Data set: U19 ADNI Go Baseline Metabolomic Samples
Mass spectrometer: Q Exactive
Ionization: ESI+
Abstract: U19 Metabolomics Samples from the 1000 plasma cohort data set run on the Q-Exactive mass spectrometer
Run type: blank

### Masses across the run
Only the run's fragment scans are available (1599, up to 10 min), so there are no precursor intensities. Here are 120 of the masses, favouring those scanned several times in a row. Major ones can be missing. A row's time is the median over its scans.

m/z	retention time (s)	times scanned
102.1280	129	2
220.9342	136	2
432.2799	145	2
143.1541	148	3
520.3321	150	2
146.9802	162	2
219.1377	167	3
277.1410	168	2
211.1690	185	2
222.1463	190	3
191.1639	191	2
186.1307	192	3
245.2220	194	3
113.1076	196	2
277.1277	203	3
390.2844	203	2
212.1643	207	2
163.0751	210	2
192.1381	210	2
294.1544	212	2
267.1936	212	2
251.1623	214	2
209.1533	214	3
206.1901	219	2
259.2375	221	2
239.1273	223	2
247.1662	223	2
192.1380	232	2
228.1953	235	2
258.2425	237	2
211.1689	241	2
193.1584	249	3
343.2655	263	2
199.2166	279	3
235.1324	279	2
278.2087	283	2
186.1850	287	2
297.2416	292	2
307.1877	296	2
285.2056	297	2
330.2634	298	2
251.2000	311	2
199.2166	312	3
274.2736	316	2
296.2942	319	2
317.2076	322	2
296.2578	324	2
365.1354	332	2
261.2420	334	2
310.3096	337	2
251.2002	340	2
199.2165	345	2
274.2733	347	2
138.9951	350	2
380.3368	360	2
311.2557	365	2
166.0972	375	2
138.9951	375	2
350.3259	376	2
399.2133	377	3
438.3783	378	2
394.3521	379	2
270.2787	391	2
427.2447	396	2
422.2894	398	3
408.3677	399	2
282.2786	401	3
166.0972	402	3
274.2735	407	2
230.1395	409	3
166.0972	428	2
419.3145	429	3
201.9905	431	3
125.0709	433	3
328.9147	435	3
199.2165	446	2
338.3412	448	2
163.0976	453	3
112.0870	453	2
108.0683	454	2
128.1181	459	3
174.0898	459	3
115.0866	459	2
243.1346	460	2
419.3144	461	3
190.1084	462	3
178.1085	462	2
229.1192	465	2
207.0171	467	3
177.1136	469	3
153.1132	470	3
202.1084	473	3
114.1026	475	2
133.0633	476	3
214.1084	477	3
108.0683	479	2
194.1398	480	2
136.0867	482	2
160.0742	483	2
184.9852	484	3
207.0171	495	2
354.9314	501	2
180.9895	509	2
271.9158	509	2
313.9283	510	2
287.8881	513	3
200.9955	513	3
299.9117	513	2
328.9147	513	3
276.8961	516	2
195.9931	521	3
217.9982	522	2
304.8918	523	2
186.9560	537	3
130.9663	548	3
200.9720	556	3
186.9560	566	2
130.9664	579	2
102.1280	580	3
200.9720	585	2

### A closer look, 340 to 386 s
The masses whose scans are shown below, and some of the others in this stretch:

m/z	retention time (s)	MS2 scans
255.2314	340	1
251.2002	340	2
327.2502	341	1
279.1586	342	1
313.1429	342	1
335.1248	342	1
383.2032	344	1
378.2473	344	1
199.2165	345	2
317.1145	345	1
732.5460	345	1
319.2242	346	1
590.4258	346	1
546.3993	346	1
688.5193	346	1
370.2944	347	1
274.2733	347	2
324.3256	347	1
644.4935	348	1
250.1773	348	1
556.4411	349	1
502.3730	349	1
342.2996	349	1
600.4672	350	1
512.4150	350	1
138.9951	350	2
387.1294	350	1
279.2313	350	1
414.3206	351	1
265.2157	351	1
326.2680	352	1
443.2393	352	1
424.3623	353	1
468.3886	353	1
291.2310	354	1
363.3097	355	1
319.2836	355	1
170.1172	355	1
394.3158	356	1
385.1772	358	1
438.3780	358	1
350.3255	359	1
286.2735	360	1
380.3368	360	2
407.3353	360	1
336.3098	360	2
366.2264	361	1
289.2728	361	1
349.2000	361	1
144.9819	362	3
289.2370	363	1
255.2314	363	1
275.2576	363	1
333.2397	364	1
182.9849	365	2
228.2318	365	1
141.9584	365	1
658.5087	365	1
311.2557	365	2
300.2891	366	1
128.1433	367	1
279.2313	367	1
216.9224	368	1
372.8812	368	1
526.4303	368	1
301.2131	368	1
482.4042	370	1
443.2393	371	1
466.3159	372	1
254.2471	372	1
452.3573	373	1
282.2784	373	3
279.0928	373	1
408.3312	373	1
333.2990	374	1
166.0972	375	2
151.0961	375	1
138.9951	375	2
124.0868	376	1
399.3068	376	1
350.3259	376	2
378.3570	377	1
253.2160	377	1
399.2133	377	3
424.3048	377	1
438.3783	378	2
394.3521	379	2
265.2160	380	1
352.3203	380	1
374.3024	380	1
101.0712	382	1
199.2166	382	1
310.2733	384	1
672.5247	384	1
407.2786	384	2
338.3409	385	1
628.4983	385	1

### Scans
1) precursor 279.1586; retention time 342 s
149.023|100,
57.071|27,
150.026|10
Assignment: Tentatively Dibutyl phthalate, CCCCOC(=O)c1ccccc1C(=O)OCCCC or a related isomer (C16H22O4, [M+H]+). (p = 0.55). Likely class: Benzene and substituted derivatives.
Peaks: 57.071 = C4H9+ | 149.023 = C8H5O3+ loss of C8H18O

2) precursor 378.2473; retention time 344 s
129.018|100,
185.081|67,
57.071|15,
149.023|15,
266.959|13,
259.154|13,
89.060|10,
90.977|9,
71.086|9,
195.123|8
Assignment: [M+NH4]+ of C18H32O7; best candidate, uncertain: Tributyl citrate, CCCCOC(=O)CC(O)(CC(=O)OCCCC)C(=O)OCCCC. (p = 0.66).
Peaks: 57.071 = C4H9+ | 71.086 = C5H11+ | 89.060 = C4H9O2+ | 129.018 = C5H5O4+ | 149.023 = C8H5O3+ | 185.081 = C9H13O4+ | 195.123 = C8H19O5+ loss of C10H17NO2 | 259.154 = C13H23O5+ loss of C5H13NO2
Structure candidates for C18H32O7 [M+NH4]+, most likely first: Tributyl citrate, CCCCOC(=O)CC(O)(CC(=O)OCCCC)C(=O)OCCCC 0.66 | tris(2-methylpropyl) 2-hydroxypropane-1,2,3-tricarboxylate, CC(C)COC(=O)CC(O)(CC(=O)OCC(C)C)C(=O)OCC(C)C 0.05 | dibutyl 2-(1-butylperoxyethenyl)-2-hydroxybutanedioate, C=C(OOCCCC)C(O)(CC(=O)OCCCC)C(=O)OCCCC 0.03 | none of these 0.26

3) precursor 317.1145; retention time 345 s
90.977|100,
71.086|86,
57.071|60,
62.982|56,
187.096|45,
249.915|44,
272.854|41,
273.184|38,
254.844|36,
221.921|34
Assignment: Elutes with scan 1, and the two masses fit one molecule, C16H22O4, as [M+H]+ there and [M+K]+ here. So this ion is probably C16H22KO4+.

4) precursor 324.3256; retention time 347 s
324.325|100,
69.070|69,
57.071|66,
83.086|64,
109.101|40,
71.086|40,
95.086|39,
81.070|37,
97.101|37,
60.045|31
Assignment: Ion formula C21H42NO+; adduct and structure open. (p = 0.93).
Peaks: 57.071 = C4H9+ | 60.045 = C2H6NO+ | 69.070 = C5H9+ | 71.086 = C5H11+ | 81.070 = C6H9+ | 83.086 = C6H11+ | 95.086 = C7H11+ | 97.101 = C7H13+ | 109.101 = C8H13+ | 324.325 = C21H42NO+ precursor

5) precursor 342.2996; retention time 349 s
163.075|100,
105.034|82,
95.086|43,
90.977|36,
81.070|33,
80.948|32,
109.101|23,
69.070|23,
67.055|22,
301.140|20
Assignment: Ion C20H40NO3+, likely [M+NH4]+ of C20H36O3; structure open. (p = 0.74).
Peaks: 67.055 = C5H7+ | 69.070 = C5H9+ | 81.070 = C6H9+ | 95.086 = C7H11+ | 105.034 = C7H5O+ | 109.101 = C8H13+

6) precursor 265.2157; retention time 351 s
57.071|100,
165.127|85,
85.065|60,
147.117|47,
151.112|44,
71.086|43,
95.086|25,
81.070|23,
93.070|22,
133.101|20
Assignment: Ion formula C17H29O2+; adduct and structure open. (p = 1.00).
Peaks: 57.071 = C4H9+ | 71.086 = C5H11+ loss of C12H18O2 | 81.070 = C6H9+ loss of C11H20O2 | 85.065 = C5H9O+ loss of C12H20O | 93.070 = C7H9+ loss of C10H20O2 | 95.086 = C7H11+ loss of C10H18O2 | 133.101 = C10H13+ loss of C7H16O2 | 147.117 = C11H15+ loss of C6H14O2 | 151.112 = C10H15O+ loss of C7H14O | 165.127 = C11H17O+ loss of C6H12O

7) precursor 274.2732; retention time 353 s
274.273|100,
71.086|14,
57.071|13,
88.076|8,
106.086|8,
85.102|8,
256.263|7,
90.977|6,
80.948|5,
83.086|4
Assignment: Ion formula C16H36NO2+; adduct and structure open. (p = 1.00). Likely class: Fatty Acyls.
Peaks: 57.071 = C4H9+ | 71.086 = C5H11+ | 83.086 = C6H11+ | 85.102 = C6H13+ loss of C10H23NO2 | 256.263 = C16H34NO+ loss of H2O | 274.273 = C16H36NO2+ precursor

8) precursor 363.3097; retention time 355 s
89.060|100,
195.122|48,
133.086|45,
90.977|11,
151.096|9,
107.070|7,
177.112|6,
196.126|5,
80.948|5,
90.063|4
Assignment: Ion C20H43O5+, likely [M+H]+ of C20H42O5; structure open. (p = 0.99). Likely class: Organooxygen compounds.
Peaks: 107.070 = C4H11O3+ | 151.096 = C6H15O4+ | 195.122 = C8H19O5+ loss of C12H24

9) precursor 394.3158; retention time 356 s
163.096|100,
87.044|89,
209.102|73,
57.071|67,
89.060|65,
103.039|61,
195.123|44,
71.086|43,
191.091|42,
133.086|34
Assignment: Ion C20H44NO6+, likely [M+NH4]+ of C20H40O6; structure open. (p = 0.97).
Peaks: 57.071 = C4H9+ | 71.086 = C5H11+ | 87.044 = C4H7O2+ | 89.060 = C4H9O2+ | 103.039 = C4H7O3+ | 133.086 = C6H13O3+ | 163.096 = C7H15O4+ | 191.091 = C8H15O5+ | 195.123 = C8H19O5+ loss of C12H25NO | 209.102 = C8H17O6+ loss of C12H27N
Structure candidates for C20H40O6 [M+NH4]+, most likely first: CCCCCCCCCCCCOC(=O)COCCOCCOCCO (in silico) 0.10 | 2-[2-[2-(2-dodecoxyethoxy)ethoxy]ethoxy]acetic acid, CCCCCCCCCCCCOCCOCCOCCOCC(=O)O 0.04 | none of these 0.86

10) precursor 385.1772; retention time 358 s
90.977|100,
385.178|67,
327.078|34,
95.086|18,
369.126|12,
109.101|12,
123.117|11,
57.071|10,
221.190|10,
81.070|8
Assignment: Low-mass fragments fit 123.117 C9H15+, 109.101 C8H13+, 95.086 C7H11+, 81.070 C6H9+.

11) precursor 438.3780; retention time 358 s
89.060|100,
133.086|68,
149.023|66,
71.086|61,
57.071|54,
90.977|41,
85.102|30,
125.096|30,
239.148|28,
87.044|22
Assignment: Ion C23H52NO6+, likely [M+NH4]+ of C23H48O6; structure open. (p = 0.95).
Peaks: 57.071 = C4H9+ | 71.086 = C5H11+ | 85.102 = C6H13+ | 87.044 = C4H7O2+ | 125.096 = C8H13O+
Structure candidates for C23H48O6 [M+NH4]+, most likely first: 2-[2-[2-[2-(2-tridecoxyethoxy)ethoxy]ethoxy]ethoxy]ethanol, CCCCCCCCCCCCCOCCOCCOCCOCCOCCO 0.18 | CC(C)CCCCCCCCCCOCCOCCOCCOCCOCCO 0.04 | none of these 0.78

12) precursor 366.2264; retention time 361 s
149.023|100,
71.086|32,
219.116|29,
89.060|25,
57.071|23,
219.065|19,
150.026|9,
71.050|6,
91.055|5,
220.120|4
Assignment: Ion C20H32NO5+, likely [M+NH4]+ of C20H28O5; structure open. (p = 0.98).
Peaks: 57.071 = C4H9+ | 71.050 = C4H7O+ | 71.086 = C5H11+ | 91.055 = C7H7+ | 149.023 = C8H5O3+ | 219.116 = C17H15+

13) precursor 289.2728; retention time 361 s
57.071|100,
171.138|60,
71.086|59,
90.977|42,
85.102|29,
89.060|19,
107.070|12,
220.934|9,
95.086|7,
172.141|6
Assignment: Ion C17H37O3+, likely [M+H]+ of C17H36O3; structure open. (p = 0.98).
Peaks: 57.071 = C4H9+ | 71.086 = C5H11+ | 85.102 = C6H13+ | 95.086 = C7H11+ | 107.070 = C4H11O3+ loss of C13H26
Structure candidates for C17H36O3 [M+H]+, most likely first: 2-(2-tridecoxyethoxy)ethanol, CCCCCCCCCCCCCOCCOCCO 0.24 | 2-[2-(11-methyldodecoxy)ethoxy]ethanol, CC(C)CCCCCCCCCCOCCOCCO 0.03 | none of these 0.73

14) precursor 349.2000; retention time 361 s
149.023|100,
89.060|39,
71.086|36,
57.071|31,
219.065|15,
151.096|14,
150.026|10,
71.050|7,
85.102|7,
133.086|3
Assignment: Elutes with scan 12, and together they fit one molecule, C20H28O5, as [M+NH4]+ there and [M+H]+ here. So this ion is probably C20H29O5+.
Peaks: 57.071 = C4H9+ | 71.050 = C4H7O+ | 71.086 = C5H11+ | 85.102 = C6H13+ | 149.023 = C8H5O3+ | 151.096 = C6H15O4+ loss of C14H14O | 219.065 = C12H11O4+ loss of C8H18O

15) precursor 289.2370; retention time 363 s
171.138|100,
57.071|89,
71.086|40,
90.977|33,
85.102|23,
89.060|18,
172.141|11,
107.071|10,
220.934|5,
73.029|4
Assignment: Ion C16H33O4+, likely [M+H]+ of C16H32O4; structure open. (p = 0.91). Likely class: Fatty Acyls.
Peaks: 57.071 = C4H9+ | 71.086 = C5H11+ | 73.029 = C3H5O2+ | 85.102 = C6H13+ | 107.071 = C4H11O3+ loss of C12H22O | 171.138 = C10H19O2+ loss of C6H14O2
Structure candidates for C16H32O4 [M+H]+, most likely first: 2-(2-butoxyethoxy)ethyl 2-ethylhexanoate, CCCCOCCOCCOC(=O)C(CC)CCCC 0.51 | none of these 0.49

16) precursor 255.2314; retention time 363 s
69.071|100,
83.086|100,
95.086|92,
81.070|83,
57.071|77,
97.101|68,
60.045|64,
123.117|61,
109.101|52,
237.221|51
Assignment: Ion C16H31O2+, likely [M+H]+ of C16H30O2; structure open. (p = 0.84).
Peaks: 57.071 = C4H9+ loss of C12H22O2 | 69.071 = C5H9+ loss of C11H22O2 | 81.070 = C6H9+ loss of C10H22O2 | 83.086 = C6H11+ loss of C10H20O2 | 95.086 = C7H11+ loss of C9H20O2 | 97.101 = C7H13+ loss of C9H18O2 | 109.101 = C8H13+ loss of C8H18O2 | 123.117 = C9H15+ loss of C7H16O2 | 237.221 = C16H29O+ loss of H2O

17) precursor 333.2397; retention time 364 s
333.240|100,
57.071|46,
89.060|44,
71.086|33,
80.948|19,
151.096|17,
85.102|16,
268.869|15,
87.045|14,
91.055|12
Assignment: Ion formula C19H34NaO3+; adduct and structure open. This ion alone may not settle the call. (p = 0.93).
Peaks: 57.071 = C4H9+ | 71.086 = C5H11+ | 85.102 = C6H13+ | 87.045 = C4H7O2+ | 91.055 = C7H7+ | 333.240 = C19H34NaO3+ precursor

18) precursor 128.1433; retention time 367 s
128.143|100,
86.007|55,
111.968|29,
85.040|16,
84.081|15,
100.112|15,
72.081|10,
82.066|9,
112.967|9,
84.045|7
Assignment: Tentative composition C8H18N+. The call may need more than this one scan.

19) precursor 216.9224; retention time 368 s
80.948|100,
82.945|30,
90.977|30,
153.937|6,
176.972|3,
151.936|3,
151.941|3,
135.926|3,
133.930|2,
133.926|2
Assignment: Likely salt cluster ion: C2O2ClF3Na3+. (p = 0.97)

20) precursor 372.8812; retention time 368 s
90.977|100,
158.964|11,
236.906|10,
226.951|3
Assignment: Reads as inorganic or metal-containing ion. (p = 0.80)

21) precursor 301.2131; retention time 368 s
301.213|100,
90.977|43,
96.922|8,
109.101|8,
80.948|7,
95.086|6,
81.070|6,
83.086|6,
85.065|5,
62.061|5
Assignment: Ion formula C18H30NaO2+; adduct and structure open. This ion alone may not settle the call.

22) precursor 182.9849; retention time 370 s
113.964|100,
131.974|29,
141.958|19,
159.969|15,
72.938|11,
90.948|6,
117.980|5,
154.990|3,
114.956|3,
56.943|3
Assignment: Reads as inorganic or metal-containing ion. (p = 0.80)

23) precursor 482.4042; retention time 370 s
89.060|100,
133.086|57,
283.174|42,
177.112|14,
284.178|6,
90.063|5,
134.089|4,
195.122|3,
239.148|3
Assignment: Ion C25H56NO7+, likely [M+NH4]+ of C25H52O7; structure open. (p = 0.88).
Structure candidates for C25H52O7 [M+NH4]+, most likely first: CCCCCCCCCCCCCOCCOCCOCCOCCOCCOCCO 0.27 | CCCCCCCCCCCC(C)OCCOCCOCCOCCOCCOCCO (in silico) 0.08 | none of these 0.65

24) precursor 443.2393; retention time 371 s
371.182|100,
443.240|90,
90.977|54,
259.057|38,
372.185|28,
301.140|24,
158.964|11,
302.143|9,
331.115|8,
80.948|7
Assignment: Ion C24H36NaO6+, likely [M+Na]+ of C24H36O6; structure open.

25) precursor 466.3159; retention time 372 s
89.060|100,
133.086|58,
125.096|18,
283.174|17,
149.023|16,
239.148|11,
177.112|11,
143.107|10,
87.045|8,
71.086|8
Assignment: Ion C26H44NO6+, likely [M+NH4]+ of C26H40O6; structure open. (p = 0.78).
Peaks: 71.086 = C5H11+ | 87.045 = C4H7O2+ | 125.096 = C8H13O+ | 143.107 = C8H15O2+ | 149.023 = C8H5O3+

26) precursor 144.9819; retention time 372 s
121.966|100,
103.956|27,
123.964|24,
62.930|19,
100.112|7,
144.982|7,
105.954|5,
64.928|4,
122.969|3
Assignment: Reads as inorganic or metal-containing ion. (p = 0.80)

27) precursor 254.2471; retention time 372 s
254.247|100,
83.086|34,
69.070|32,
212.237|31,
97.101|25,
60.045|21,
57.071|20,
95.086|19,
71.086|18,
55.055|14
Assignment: Ion formula C16H32NO+; adduct and structure open. (p = 1.00).
Peaks: 55.055 = C4H7+ loss of C12H25NO | 57.071 = C4H9+ loss of C12H23NO | 60.045 = C2H6NO+ loss of C14H26 | 69.070 = C5H9+ loss of C11H23NO | 71.086 = C5H11+ loss of C11H21NO | 83.086 = C6H11+ loss of C10H21NO | 95.086 = C7H11+ loss of C9H21NO | 97.101 = C7H13+ loss of C9H19NO | 212.237 = C14H30N+ loss of C2H2O | 254.247 = C16H32NO+ precursor

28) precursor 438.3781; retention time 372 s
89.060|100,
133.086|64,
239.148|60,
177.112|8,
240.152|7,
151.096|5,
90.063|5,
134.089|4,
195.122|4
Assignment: Ion C23H52NO6+, likely [M+NH4]+ of C23H48O6; structure open. (p = 0.89).
Peaks: 151.096 = C6H15O4+ | 195.122 = C8H19O5+
Structure candidates for C23H48O6 [M+NH4]+, most likely first: 2-[2-[2-[2-(2-tridecoxyethoxy)ethoxy]ethoxy]ethoxy]ethanol, CCCCCCCCCCCCCOCCOCCOCCOCCOCCO 0.20 | CCCCCCCCCCCC(C)OCCOCCOCCOCCOCCO (in silico) 0.11 | none of these 0.69

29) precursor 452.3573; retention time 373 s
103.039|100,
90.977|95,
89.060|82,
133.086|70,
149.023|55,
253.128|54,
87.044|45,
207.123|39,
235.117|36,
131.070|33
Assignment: Ion C23H50NO7+, likely [M+NH4]+ of C23H46O7; structure open. (p = 0.90).
Peaks: 87.044 = C4H7O2+ | 89.060 = C4H9O2+ | 103.039 = C4H7O3+ | 131.070 = C6H11O3+ | 133.086 = C6H13O3+ | 207.123 = C9H19O5+ | 235.117 = C10H19O6+

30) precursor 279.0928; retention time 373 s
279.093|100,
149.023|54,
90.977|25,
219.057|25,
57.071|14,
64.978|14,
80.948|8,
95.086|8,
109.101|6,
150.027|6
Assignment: Ion formula C18H16OP+; adduct and structure open. Much of the strong signal is not assigned to this ion.

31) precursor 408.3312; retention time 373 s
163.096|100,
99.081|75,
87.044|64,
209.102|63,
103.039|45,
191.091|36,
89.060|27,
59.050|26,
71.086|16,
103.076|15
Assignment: Ion C21H46NO6+, likely [M+NH4]+ of C21H42O6; structure open. (p = 0.95).
Peaks: 59.050 = C3H7O+ | 71.086 = C5H11+ | 87.044 = C4H7O2+ | 99.081 = C6H11O+ | 103.039 = C4H7O3+ | 103.076 = C5H11O2+ | 163.096 = C7H15O4+ | 191.091 = C8H15O5+ | 209.102 = C8H17O6+ loss of C13H29N

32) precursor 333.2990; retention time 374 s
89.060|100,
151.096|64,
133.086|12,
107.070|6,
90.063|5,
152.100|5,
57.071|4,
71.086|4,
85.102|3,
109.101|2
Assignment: Tentatively 2-[2-(2-tridecoxyethoxy)ethoxy]ethanol, CCCCCCCCCCCCCOCCOCCOCCO or a related isomer (C19H40O4, [M+H]+). (p = 0.61).
Peaks: 57.071 = C4H9+ | 107.070 = C4H11O3+ | 151.096 = C6H15O4+ loss of C13H26

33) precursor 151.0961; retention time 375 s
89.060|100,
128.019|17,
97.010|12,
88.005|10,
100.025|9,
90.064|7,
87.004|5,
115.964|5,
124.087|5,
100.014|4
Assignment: [M+H]+ of C6H14O4; best candidate, uncertain: Triethylene glycol, OCCOCCOCCO. (p = 0.69).
Peaks: 89.060 = C4H9O2+ loss of C2H6O2
Structure candidates for C6H14O4 [M+H]+, most likely first: Triethylene glycol, OCCOCCOCCO 0.69 | none of these 0.31

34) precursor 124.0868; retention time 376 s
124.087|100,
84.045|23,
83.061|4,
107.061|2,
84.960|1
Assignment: Ion C6H10N3+, likely [M+H]+ of C6H9N3; structure open.

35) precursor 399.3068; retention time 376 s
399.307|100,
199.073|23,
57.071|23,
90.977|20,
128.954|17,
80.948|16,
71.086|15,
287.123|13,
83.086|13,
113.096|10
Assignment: Ion formula C21H44NaO5+; adduct and structure open. This ion alone may not settle the call.

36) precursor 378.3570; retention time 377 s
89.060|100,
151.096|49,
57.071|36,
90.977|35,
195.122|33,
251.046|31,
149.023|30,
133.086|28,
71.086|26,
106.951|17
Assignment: Ion C21H48NO4+, likely [M+NH4]+ of C21H44O4; structure open. (p = 0.75). Likely class: Organooxygen compounds.
Peaks: 57.071 = C4H9+ | 71.086 = C5H11+ | 151.096 = C6H15O4+
Structure candidates for C21H44O4 [M+NH4]+, most likely first: 2-[2-(2-pentadecoxyethoxy)ethoxy]ethanol, CCCCCCCCCCCCCCCOCCOCCOCCO 0.44 | 1-[2-[2-(2-butoxyethoxy)ethoxy]ethoxy]undecane, CCCCCCCCCCCOCCOCCOCCOCCCC 0.04 | 1-[2-[2-(2-pentoxyethoxy)ethoxy]ethoxy]decane, CCCCCCCCCCOCCOCCOCCOCCCCC 0.03 | none of these 0.49

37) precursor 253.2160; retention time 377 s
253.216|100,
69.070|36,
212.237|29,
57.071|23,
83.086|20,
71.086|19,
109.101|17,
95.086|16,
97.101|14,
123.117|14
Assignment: Ion formula C16H29O2+; adduct and structure open. (p = 0.99).
Peaks: 57.071 = C4H9+ loss of C12H20O2 | 69.070 = C5H9+ loss of C11H20O2 | 71.086 = C5H11+ loss of C11H18O2 | 83.086 = C6H11+ loss of C10H18O2 | 95.086 = C7H11+ loss of C9H18O2 | 97.101 = C7H13+ loss of C9H16O2 | 109.101 = C8H13+ loss of C8H16O2 | 123.117 = C9H15+ loss of C7H14O2 | 253.216 = C16H29O2+ precursor

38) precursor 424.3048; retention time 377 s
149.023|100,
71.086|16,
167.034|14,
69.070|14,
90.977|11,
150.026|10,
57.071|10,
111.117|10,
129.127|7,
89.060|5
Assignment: Ion C24H42NO5+, likely [M+NH4]+ of C24H38O5; structure open. (p = 0.99).
Peaks: 57.071 = C4H9+ | 69.070 = C5H9+ | 71.086 = C5H11+ | 111.117 = C8H15+ | 129.127 = C8H17O+ | 149.023 = C8H5O3+ | 167.034 = C8H7O4+

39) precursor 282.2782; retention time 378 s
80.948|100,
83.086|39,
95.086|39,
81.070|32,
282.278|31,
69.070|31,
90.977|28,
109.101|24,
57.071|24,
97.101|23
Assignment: Tentative composition C18H36NO+. (p = 0.62).
Peaks: 57.071 = C4H9+ | 69.070 = C5H9+ | 81.070 = C6H9+ | 83.086 = C6H11+ loss of C12H25NO | 95.086 = C7H11+ loss of C11H25NO | 97.101 = C7H13+ loss of C11H23NO | 109.101 = C8H13+ loss of C10H23NO | 282.278 = C18H36NO+ precursor

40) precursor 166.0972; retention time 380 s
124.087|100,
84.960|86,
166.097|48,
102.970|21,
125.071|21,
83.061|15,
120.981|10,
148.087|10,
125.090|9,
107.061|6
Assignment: Tentative composition C8H12N3O+. (p = 0.68).
Peaks: 83.061 = C4H7N2+ loss of C4H5NO | 107.061 = C6H7N2+ loss of C2H5NO | 124.087 = C6H10N3+ loss of C2H2O | 125.071 = C6H9N2O+ loss of C2H3N | 148.087 = C8H10N3+ loss of H2O | 166.097 = C8H12N3O+ precursor
Structure candidates for C8H11N3O [M+H]+, most likely first: N-(4,6-dimethylpyrimidin-2-yl)acetamide, CC(=O)Nc1nc(C)cc(C)n1 0.04 | 1-(4,6-dimethyl-1,3,5-triazin-2-yl)propan-2-one, CC(=O)Cc1nc(C)nc(C)n1 0.03 | N-(2,6-dimethylpyrimidin-4-yl)acetamide, CC(=O)Nc1cc(C)nc(C)n1 (in silico) 0.03 | none of these 0.90

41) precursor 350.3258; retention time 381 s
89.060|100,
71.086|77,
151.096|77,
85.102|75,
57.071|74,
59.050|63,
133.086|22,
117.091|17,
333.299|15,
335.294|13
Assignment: Comes out with scan 32, and together they fit one molecule, C19H40O4, as [M+H]+ there and [M+NH4]+ here. Tentatively 2-[2-(2-tridecoxyethoxy)ethoxy]ethanol, CCCCCCCCCCCCCOCCOCCOCCO or a related isomer (C19H40O4, [M+NH4]+). (p = 0.56). Likely class: Organooxygen compounds.
Peaks: 57.071 = C4H9+ | 59.050 = C3H7O+ | 71.086 = C5H11+ | 85.102 = C6H13+ | 117.091 = C6H13O2+ | 151.096 = C6H15O4+ loss of C13H29N

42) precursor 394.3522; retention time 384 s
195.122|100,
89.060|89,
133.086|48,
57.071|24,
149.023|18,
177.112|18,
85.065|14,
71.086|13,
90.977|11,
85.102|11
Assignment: Ion C21H48NO5+, likely [M+NH4]+ of C21H44O5; structure open. (p = 0.95).
Peaks: 57.071 = C4H9+ | 71.086 = C5H11+ | 85.065 = C5H9O+ | 85.102 = C6H13+ | 195.122 = C8H19O5+ loss of C13H29N
Structure candidates for C21H44O5 [M+NH4]+, most likely first: 2-[2-[2-(2-tridecoxyethoxy)ethoxy]ethoxy]ethanol, CCCCCCCCCCCCCOCCOCCOCCOCCO 0.13 | 2-[2-[2-(2-tridecan-7-yloxyethoxy)ethoxy]ethoxy]ethanol, CCCCCCC(CCCCCC)OCCOCCOCCOCCO 0.06 | CCCCCCCCCCCC(C)OCCOCCOCCOCCO (in silico) 0.04 | none of these 0.77

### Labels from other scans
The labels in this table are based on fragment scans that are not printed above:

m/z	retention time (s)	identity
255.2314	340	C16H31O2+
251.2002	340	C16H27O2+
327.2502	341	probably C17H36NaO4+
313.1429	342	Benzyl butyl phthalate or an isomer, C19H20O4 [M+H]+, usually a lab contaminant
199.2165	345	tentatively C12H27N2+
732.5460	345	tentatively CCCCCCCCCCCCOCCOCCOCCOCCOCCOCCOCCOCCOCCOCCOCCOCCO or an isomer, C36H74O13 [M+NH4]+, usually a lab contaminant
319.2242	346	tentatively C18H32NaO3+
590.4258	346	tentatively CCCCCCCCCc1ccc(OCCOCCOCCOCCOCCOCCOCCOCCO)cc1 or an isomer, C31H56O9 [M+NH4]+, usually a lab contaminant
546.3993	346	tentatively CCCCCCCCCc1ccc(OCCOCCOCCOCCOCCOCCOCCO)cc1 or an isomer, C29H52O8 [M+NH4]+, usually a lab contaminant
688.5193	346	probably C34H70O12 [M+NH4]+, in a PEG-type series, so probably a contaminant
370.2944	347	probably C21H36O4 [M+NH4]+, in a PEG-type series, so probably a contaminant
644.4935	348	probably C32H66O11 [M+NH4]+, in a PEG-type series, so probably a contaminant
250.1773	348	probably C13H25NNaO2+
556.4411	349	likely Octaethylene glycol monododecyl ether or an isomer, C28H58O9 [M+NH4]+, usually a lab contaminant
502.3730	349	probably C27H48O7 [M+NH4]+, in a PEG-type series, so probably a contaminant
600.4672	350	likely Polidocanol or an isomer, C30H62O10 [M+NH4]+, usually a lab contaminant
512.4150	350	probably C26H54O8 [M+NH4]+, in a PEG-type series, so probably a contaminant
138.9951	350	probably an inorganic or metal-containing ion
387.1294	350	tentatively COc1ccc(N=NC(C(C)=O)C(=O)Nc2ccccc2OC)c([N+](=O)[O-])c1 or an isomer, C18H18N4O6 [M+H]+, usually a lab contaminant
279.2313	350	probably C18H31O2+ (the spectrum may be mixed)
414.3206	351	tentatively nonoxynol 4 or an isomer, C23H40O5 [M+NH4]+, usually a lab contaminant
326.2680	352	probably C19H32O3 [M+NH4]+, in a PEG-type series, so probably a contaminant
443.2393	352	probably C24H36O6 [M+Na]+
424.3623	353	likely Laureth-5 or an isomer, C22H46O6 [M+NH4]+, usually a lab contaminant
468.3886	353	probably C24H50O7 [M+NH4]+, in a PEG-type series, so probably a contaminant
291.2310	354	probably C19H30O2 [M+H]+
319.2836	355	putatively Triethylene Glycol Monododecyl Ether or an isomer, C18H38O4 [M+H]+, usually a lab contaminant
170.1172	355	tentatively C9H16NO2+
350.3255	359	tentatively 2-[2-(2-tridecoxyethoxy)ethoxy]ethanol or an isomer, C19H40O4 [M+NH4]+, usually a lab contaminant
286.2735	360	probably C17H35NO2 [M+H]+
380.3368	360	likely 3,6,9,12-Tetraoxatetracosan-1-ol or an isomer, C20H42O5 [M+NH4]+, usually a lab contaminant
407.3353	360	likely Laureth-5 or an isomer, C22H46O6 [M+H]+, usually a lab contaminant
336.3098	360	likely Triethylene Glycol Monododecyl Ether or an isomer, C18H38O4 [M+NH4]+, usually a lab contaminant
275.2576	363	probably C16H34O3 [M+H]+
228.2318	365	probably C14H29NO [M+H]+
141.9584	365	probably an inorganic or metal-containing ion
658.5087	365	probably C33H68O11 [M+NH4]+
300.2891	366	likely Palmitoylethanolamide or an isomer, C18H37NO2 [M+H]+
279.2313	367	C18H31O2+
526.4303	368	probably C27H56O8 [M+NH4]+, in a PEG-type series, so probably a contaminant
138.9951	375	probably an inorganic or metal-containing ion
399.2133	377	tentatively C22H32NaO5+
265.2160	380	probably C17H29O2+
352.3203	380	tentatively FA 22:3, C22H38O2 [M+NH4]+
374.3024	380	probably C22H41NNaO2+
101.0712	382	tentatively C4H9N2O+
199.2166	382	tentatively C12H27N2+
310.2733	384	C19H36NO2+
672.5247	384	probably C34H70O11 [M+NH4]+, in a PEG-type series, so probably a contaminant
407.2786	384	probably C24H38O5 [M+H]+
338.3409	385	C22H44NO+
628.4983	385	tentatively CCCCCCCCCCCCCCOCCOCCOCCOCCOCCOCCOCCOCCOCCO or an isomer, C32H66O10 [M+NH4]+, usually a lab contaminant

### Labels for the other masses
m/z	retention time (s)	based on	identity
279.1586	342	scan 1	tentatively Dibutyl phthalate or an isomer, C16H22O4 [M+H]+, usually a lab contaminant
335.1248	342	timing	probably [M+Na]+ of the molecule that gives 313.1429 (Benzyl butyl phthalate or an isomer), usually a lab contaminant
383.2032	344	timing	probably [M+Na]+ of the molecule that gives 378.2473 (tentatively Tributyl citrate), usually a lab contaminant
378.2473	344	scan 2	tentatively Tributyl citrate, C18H32O7 [M+NH4]+, usually a lab contaminant
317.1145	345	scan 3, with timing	probably [M+K]+ of the molecule that gives 279.1586 (tentatively Dibutyl phthalate or an isomer), usually a lab contaminant
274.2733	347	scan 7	C16H36NO2+
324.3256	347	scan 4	C21H42NO+
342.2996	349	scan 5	probably C20H36O3 [M+NH4]+
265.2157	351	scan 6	C17H29O2+
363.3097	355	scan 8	probably C20H42O5 [M+H]+
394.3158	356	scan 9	probably C20H40O6 [M+NH4]+
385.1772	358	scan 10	not assigned
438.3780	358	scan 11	probably C23H48O6 [M+NH4]+, in a PEG-type series, so probably a contaminant
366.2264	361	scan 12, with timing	probably [M+NH4]+ of the molecule that gives 349.2000 (C20H28O5)
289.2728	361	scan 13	probably C17H36O3 [M+H]+
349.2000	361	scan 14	probably C20H28O5 [M+H]+
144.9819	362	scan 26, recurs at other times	probably an inorganic or metal-containing ion (perhaps background, or a peak's tail)
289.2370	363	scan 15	probably C16H32O4 [M+H]+
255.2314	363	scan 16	probably C16H30O2 [M+H]+
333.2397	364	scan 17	probably C19H34NaO3+
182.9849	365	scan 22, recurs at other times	probably an inorganic or metal-containing ion (perhaps background, or a peak's tail)
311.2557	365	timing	probably [M+Na]+ of the molecule that gives 289.2728 (C17H36O3)
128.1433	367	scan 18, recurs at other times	tentatively C8H18N+ (perhaps background, or a peak's tail)
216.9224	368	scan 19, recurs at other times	probably a salt cluster ion (perhaps background, or a peak's tail)
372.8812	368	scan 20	probably an inorganic or metal-containing ion
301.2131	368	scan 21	probably C18H30NaO2+
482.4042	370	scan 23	probably C25H52O7 [M+NH4]+, in a PEG-type series, so probably a contaminant
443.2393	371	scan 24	probably C24H36O6 [M+Na]+
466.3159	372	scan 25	probably C26H40O6 [M+NH4]+
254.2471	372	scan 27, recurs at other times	C16H32NO+ (perhaps background, or a peak's tail)
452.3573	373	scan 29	probably C23H46O7 [M+NH4]+
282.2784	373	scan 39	tentatively C18H36NO+
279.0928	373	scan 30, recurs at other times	probably C18H16OP+ (the spectrum may be mixed) (perhaps background, or a peak's tail)
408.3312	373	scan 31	probably C21H42O6 [M+NH4]+
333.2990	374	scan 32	tentatively 2-[2-(2-tridecoxyethoxy)ethoxy]ethanol or an isomer, C19H40O4 [M+H]+, usually a lab contaminant
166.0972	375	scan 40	tentatively C8H12N3O+
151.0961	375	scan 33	tentatively Triethylene glycol, C6H14O4 [M+H]+, usually a lab contaminant
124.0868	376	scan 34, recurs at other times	probably C6H9N3 [M+H]+ (perhaps background, or a peak's tail)
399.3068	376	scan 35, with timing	probably [M+Na]+ of the molecule that gives 394.3521 (C21H44O5), in a PEG-type series, so probably a contaminant
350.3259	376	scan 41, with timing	probably [M+NH4]+ of the molecule that gives 333.2990 (tentatively 2-[2-(2-tridecoxyethoxy)ethoxy]ethanol or an isomer), usually a lab contaminant
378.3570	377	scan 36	probably C21H44O4 [M+NH4]+
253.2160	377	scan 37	C16H29O2+
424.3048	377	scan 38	probably C24H38O5 [M+NH4]+
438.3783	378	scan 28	probably C23H48O6 [M+NH4]+, in a PEG-type series, so probably a contaminant
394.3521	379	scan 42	probably C21H44O5 [M+NH4]+, in a PEG-type series, so probably a contaminant

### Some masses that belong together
- At 342 s, 2 masses probably come from one molecule, tentatively Dibutyl phthalate or an isomer (C16H22O4), usually a lab contaminant: 279.1586 [M+H]+ and 317.1145 [M+K]+.
- At 342 s, 2 masses probably come from one molecule, Benzyl butyl phthalate or an isomer (C19H20O4), usually a lab contaminant: 313.1429 [M+H]+ and 335.1248 [M+Na]+.
- At 344 s, 2 masses probably come from one molecule, tentatively Tributyl citrate (C18H32O7), usually a lab contaminant: 378.2473 [M+NH4]+ and 383.2032 [M+Na]+.
- At 361 s, 2 masses probably come from one molecule, C17H36O3: 289.2728 [M+H]+ and 311.2557 [M+Na]+.
- At 361 s, 2 masses probably come from one molecule, C20H28O5: 349.2000 [M+H]+ and 366.2264 [M+NH4]+.
- At 374 s, 2 masses probably come from one molecule, tentatively 2-[2-(2-tridecoxyethoxy)ethoxy]ethanol or an isomer (C19H40O4), usually a lab contaminant: 333.2990 [M+H]+ and 350.3259 [M+NH4]+.
- At 379 s, 2 masses probably come from one molecule, C21H44O5, in a PEG-type series, so probably a contaminant: 394.3521 [M+NH4]+ and 399.3068 [M+Na]+.